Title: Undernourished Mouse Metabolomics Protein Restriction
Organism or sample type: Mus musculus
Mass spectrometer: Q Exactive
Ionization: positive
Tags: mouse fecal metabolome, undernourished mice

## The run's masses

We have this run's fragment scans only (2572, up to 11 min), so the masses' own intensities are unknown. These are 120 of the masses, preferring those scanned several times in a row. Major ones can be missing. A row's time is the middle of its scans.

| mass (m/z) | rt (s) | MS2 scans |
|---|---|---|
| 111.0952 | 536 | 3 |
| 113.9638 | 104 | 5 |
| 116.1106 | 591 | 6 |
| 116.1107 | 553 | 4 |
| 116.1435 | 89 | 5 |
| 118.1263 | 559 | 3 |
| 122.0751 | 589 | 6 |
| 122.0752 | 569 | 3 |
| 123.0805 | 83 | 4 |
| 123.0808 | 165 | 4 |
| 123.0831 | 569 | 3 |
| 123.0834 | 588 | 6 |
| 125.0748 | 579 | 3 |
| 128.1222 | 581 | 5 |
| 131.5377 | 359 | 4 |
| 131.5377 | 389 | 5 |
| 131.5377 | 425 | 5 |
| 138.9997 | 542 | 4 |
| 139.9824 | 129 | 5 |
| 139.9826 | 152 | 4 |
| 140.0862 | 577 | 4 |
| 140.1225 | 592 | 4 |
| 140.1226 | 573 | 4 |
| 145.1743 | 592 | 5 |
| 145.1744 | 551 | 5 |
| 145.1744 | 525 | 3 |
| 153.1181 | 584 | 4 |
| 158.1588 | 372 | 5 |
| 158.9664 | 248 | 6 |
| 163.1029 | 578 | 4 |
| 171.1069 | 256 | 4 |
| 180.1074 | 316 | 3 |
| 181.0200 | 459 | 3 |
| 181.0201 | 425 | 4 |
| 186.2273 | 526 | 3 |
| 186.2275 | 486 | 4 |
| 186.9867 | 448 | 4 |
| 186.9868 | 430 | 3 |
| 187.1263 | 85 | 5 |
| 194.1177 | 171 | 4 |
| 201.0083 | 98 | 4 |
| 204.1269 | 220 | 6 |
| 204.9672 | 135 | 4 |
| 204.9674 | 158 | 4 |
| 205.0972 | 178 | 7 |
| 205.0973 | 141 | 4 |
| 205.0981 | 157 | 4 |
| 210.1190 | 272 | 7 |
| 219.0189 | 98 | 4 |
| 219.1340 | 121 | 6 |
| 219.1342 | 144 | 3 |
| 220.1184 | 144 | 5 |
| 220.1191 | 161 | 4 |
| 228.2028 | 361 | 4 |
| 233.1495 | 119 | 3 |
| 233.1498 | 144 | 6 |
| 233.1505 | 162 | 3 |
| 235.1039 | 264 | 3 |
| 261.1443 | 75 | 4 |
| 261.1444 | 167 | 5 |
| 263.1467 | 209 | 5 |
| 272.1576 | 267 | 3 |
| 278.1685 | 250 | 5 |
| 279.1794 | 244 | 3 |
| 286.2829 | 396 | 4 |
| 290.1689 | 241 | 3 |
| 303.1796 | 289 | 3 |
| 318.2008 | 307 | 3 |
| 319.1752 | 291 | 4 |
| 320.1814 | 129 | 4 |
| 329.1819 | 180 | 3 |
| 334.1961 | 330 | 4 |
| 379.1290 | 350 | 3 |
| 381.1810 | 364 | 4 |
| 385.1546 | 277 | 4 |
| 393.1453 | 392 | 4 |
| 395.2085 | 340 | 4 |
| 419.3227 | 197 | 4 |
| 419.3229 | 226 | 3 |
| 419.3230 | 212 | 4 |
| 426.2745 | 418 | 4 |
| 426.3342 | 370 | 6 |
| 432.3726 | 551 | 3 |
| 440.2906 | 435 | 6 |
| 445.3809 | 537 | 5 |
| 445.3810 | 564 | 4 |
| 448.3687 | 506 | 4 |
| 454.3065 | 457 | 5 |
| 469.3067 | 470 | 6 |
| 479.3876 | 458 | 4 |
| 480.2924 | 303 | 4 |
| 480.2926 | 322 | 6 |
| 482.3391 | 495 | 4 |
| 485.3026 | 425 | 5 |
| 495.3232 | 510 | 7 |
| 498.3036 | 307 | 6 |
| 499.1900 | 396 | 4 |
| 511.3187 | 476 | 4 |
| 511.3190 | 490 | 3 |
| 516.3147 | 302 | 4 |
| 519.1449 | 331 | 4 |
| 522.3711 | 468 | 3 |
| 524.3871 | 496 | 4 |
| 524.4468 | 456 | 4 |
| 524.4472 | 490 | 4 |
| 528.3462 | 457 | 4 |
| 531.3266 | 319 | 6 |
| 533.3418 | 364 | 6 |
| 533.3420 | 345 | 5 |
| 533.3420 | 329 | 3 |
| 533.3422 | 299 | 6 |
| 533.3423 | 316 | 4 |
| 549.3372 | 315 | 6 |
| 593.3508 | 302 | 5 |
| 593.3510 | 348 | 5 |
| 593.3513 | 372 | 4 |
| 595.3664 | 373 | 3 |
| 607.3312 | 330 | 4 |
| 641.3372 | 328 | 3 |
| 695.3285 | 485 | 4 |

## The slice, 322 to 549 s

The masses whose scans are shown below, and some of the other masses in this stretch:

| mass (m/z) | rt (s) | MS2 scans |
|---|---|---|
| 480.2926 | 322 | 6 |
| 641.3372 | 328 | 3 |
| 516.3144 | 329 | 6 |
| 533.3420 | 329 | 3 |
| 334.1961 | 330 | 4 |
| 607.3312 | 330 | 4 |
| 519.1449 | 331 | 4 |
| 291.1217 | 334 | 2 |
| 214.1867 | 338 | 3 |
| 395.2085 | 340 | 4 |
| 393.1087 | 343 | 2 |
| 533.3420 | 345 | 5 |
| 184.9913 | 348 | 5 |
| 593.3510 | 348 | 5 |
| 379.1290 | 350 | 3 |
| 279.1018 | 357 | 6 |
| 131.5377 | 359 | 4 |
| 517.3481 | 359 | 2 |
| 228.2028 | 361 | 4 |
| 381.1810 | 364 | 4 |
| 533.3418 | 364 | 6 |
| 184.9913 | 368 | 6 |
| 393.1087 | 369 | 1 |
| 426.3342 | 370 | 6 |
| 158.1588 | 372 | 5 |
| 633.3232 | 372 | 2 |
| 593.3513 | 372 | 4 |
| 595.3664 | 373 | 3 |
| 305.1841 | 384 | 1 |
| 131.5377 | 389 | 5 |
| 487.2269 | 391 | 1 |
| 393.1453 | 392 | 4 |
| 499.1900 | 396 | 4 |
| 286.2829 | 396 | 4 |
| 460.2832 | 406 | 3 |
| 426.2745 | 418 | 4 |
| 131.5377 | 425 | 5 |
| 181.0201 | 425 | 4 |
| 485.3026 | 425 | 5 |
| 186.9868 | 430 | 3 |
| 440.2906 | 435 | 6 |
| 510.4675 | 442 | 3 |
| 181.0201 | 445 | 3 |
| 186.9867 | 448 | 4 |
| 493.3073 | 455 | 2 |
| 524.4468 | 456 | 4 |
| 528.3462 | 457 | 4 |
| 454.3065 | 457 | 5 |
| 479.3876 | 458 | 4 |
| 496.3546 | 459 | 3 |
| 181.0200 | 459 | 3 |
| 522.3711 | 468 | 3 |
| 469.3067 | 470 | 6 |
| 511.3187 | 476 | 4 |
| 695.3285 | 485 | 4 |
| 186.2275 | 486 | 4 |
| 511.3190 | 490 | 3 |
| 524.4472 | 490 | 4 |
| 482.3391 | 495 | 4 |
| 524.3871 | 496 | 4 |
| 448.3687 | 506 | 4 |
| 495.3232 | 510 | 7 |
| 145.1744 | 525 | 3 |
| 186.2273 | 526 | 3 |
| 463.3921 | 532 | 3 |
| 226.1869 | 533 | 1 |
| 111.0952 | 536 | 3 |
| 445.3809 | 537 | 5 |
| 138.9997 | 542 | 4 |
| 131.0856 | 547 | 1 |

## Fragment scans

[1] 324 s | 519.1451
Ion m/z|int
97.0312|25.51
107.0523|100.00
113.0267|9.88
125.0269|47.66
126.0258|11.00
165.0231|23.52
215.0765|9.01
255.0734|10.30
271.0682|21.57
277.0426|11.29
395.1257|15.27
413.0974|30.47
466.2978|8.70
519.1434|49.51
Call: Ranked ion formulas (unconfirmed): C28H22F3N4OS+ 0.19.

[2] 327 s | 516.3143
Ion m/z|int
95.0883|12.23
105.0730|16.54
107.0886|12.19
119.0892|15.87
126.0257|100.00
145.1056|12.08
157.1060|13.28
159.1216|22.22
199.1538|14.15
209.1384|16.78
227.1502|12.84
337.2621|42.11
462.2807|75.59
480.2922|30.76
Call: Mass differences fit 2 H2O to 480.2922, 3 H2O to 462.2807.

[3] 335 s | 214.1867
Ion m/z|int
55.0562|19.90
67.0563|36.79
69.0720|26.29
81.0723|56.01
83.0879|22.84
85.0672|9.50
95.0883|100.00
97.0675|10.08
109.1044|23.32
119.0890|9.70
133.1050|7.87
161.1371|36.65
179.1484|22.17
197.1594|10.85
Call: Mass differences fit NH3 to 197.1594, H2O + NH3 to 179.1484.

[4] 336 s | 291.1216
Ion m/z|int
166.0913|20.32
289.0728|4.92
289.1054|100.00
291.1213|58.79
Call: Tentative composition C16H19O5+. A better scan would help confirm this.

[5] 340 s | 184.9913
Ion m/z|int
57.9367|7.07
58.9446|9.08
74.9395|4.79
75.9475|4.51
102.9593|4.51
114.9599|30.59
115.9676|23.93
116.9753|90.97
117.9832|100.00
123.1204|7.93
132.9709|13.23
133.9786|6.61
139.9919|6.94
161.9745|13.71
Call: Likely inorganic or metal-containing ion.

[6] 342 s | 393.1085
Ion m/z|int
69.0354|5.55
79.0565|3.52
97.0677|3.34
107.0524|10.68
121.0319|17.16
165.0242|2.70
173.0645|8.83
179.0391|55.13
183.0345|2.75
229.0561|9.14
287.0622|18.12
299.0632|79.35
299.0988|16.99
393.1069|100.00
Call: Likely siloxane background ion.

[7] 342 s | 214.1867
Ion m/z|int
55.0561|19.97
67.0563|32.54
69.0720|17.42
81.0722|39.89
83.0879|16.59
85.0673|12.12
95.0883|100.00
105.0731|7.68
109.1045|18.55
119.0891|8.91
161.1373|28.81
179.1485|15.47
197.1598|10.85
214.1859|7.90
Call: Mass differences fit NH3 to 197.1598, H2O + NH3 to 179.1485.

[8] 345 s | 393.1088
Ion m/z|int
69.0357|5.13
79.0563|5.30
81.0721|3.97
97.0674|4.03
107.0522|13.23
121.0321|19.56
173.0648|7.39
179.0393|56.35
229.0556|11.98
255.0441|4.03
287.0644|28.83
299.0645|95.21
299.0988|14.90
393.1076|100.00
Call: Likely siloxane background ion.

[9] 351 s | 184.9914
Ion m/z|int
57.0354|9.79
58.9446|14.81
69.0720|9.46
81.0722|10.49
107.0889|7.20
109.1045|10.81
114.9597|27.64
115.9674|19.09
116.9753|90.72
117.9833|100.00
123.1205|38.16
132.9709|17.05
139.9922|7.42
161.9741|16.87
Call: Likely inorganic or metal-containing ion.

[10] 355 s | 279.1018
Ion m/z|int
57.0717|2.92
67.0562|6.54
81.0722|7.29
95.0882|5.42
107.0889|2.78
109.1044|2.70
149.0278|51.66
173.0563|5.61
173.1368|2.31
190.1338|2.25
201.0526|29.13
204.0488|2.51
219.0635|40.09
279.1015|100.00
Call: Tentative composition C10H19N2O5S+. The call may need more than this one scan.

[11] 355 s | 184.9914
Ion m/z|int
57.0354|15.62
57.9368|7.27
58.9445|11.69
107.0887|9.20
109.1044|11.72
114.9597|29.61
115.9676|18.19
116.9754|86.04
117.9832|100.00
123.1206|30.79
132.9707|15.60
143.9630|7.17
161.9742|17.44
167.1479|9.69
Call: Likely inorganic or metal-containing ion.

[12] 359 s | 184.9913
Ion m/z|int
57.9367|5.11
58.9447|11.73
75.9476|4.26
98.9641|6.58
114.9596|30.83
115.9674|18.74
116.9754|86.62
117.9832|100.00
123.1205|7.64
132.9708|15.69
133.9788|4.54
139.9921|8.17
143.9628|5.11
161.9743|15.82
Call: Likely inorganic or metal-containing ion.

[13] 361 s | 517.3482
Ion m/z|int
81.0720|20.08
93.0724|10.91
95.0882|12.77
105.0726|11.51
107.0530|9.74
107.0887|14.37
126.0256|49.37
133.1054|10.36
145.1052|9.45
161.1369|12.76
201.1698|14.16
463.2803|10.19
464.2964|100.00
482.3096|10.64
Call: Mass differences fit H2O + NH3 to 482.3096.

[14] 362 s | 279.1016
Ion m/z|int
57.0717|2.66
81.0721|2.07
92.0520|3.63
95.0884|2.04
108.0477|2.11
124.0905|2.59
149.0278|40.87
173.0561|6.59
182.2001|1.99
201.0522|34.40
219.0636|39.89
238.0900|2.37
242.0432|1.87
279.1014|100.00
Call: Tentative composition C10H19N2O5S+. The call may need more than this one scan.

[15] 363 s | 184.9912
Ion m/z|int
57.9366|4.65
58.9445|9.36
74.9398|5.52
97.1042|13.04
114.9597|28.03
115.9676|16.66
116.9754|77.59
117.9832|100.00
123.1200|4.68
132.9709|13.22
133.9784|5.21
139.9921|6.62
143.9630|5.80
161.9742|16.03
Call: Likely inorganic or metal-containing ion.

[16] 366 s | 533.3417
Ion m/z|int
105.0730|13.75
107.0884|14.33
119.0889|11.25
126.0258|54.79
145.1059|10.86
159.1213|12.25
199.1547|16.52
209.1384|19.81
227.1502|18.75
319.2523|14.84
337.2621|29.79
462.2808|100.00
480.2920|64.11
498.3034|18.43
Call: Tentative composition C29H50NaO7+. This ion alone may not settle the call. Much of the strong signal is not assigned to this ion.

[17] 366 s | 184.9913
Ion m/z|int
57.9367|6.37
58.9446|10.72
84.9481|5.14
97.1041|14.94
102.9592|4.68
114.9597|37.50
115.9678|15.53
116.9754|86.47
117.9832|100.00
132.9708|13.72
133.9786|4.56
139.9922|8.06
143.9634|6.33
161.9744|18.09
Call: Likely inorganic or metal-containing ion.

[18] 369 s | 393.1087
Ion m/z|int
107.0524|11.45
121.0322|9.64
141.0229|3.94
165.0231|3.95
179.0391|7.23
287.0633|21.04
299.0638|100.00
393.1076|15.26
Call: Likely siloxane background ion.

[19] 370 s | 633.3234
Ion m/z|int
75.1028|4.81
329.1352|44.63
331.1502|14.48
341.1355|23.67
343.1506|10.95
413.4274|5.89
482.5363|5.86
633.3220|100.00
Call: Ranked ion formulas (unconfirmed): C32H50NaO11+ 0.25.

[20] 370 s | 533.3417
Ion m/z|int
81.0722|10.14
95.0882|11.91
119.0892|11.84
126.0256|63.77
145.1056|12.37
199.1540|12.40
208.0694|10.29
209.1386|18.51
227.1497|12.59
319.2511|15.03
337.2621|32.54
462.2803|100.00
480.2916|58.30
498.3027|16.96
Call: Tentative composition C29H50NaO7+. This ion alone may not settle the call. Much of the strong signal is not assigned to this ion.

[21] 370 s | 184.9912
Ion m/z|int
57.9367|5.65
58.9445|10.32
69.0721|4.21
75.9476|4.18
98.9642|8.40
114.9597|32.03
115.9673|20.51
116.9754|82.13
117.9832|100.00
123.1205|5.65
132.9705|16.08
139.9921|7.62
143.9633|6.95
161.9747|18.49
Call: Likely inorganic or metal-containing ion.

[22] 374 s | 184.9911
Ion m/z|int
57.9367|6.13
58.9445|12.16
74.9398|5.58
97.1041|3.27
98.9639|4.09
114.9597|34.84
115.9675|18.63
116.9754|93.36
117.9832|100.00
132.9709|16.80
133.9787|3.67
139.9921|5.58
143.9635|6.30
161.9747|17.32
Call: Likely inorganic or metal-containing ion.

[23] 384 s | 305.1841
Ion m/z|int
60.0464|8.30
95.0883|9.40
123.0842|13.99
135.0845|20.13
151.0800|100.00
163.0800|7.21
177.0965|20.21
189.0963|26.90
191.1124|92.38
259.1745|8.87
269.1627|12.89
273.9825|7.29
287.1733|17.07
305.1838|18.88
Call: Mass differences fit H2O to 287.1733, 2 H2O to 269.1627.

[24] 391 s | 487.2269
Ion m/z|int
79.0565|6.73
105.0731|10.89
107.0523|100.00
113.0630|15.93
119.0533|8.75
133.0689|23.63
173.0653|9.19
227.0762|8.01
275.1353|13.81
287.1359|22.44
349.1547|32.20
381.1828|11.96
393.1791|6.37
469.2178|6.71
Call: Tentative composition C26H35N2O5S+.
Peak assignments: 469.2178 C26H33N2O4S+ (loss of H2O) | 393.1791 C23H25N2O4+ | 349.1547 C21H21N2O3+ | 133.0689 C6H13OS+ | 119.0533 C5H11OS+ | 107.0523 C4H11OS+ | 105.0731 C5H13S+

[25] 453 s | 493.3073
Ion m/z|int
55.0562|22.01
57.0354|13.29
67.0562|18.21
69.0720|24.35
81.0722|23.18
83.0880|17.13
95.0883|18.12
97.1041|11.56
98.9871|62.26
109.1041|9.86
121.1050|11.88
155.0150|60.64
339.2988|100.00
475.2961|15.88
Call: Tentative composition C30H46KO3+. This ion alone may not settle the call. Much of the strong signal is not assigned to this ion.

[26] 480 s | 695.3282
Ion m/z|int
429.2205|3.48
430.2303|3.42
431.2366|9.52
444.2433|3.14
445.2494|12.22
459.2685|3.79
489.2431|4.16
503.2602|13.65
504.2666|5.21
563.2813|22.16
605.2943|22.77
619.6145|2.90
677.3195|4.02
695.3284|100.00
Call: Mass differences fit H2O to 677.3195. Ranked ion formulas (unconfirmed): C36H47N4O10+ 0.15.

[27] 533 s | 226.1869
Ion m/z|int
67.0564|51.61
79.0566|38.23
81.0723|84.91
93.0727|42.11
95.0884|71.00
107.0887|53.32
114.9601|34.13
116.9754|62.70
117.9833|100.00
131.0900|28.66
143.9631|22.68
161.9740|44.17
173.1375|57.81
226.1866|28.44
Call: No confident match or formula.

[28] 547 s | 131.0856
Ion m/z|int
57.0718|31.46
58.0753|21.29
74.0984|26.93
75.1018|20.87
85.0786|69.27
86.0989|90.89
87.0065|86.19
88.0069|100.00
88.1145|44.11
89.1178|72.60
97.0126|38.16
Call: Tentative composition C10H11+. May be an in-source fragment. Much of the strong signal is not assigned to this ion.

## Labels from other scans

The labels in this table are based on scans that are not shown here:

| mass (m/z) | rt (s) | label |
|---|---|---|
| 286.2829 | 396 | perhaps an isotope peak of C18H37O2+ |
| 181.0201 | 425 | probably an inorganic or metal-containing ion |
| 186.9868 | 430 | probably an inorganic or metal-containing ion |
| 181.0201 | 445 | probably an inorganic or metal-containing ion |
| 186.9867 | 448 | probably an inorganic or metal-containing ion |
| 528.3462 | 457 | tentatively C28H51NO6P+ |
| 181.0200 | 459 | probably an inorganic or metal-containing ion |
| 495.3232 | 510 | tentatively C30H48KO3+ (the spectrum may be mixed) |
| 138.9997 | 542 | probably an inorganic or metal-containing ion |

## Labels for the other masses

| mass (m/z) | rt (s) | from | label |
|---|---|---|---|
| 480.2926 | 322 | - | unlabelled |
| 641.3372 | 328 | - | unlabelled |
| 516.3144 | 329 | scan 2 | unlabelled |
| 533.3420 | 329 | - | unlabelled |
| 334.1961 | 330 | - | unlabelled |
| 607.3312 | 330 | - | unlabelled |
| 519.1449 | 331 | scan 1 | unlabelled |
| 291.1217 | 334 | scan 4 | tentatively C16H19O5+ |
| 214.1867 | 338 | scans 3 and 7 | unlabelled |
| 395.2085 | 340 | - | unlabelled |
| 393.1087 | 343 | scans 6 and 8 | probably a siloxane background ion |
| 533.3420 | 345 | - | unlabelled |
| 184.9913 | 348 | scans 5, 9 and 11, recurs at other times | probably an inorganic or metal-containing ion (perhaps background, or a peak's tail) |
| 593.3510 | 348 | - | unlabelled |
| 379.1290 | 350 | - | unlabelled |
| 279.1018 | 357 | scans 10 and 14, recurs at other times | tentatively C10H19N2O5S+ (perhaps background, or a peak's tail) |
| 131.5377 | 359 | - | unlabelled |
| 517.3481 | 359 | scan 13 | unlabelled |
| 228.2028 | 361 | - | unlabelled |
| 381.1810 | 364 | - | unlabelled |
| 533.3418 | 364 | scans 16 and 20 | tentatively C29H50NaO7+ (the spectrum may be mixed) |
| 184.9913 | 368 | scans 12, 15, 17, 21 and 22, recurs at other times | probably an inorganic or metal-containing ion (perhaps background, or a peak's tail) |
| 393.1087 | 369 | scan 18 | probably a siloxane background ion |
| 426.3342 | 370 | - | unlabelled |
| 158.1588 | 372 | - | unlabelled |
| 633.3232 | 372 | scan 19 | unlabelled |
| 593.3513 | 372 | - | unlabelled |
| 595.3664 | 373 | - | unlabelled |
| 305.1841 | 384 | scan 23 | unlabelled |
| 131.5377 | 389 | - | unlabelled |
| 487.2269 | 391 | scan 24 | tentatively C26H35N2O5S+ |
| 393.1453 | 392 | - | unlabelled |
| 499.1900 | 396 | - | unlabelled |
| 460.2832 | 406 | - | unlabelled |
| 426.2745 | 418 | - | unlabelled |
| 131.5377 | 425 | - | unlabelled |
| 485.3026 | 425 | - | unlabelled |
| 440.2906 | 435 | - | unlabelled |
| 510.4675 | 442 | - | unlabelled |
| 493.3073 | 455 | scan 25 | tentatively C30H46KO3+ (the spectrum may be mixed) |
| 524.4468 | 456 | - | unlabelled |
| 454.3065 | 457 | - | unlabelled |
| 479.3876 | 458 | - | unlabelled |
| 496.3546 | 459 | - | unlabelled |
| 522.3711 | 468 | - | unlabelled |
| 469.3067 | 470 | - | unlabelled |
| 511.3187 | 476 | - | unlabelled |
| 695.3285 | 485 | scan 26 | unlabelled |
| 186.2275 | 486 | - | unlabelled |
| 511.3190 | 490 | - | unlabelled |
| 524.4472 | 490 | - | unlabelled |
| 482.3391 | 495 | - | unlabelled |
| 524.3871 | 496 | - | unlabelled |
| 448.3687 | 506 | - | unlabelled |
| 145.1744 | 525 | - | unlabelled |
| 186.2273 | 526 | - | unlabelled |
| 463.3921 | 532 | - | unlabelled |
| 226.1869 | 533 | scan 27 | unlabelled |
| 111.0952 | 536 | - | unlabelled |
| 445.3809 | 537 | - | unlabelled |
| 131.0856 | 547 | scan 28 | tentatively C10H11+ (the spectrum may be mixed) |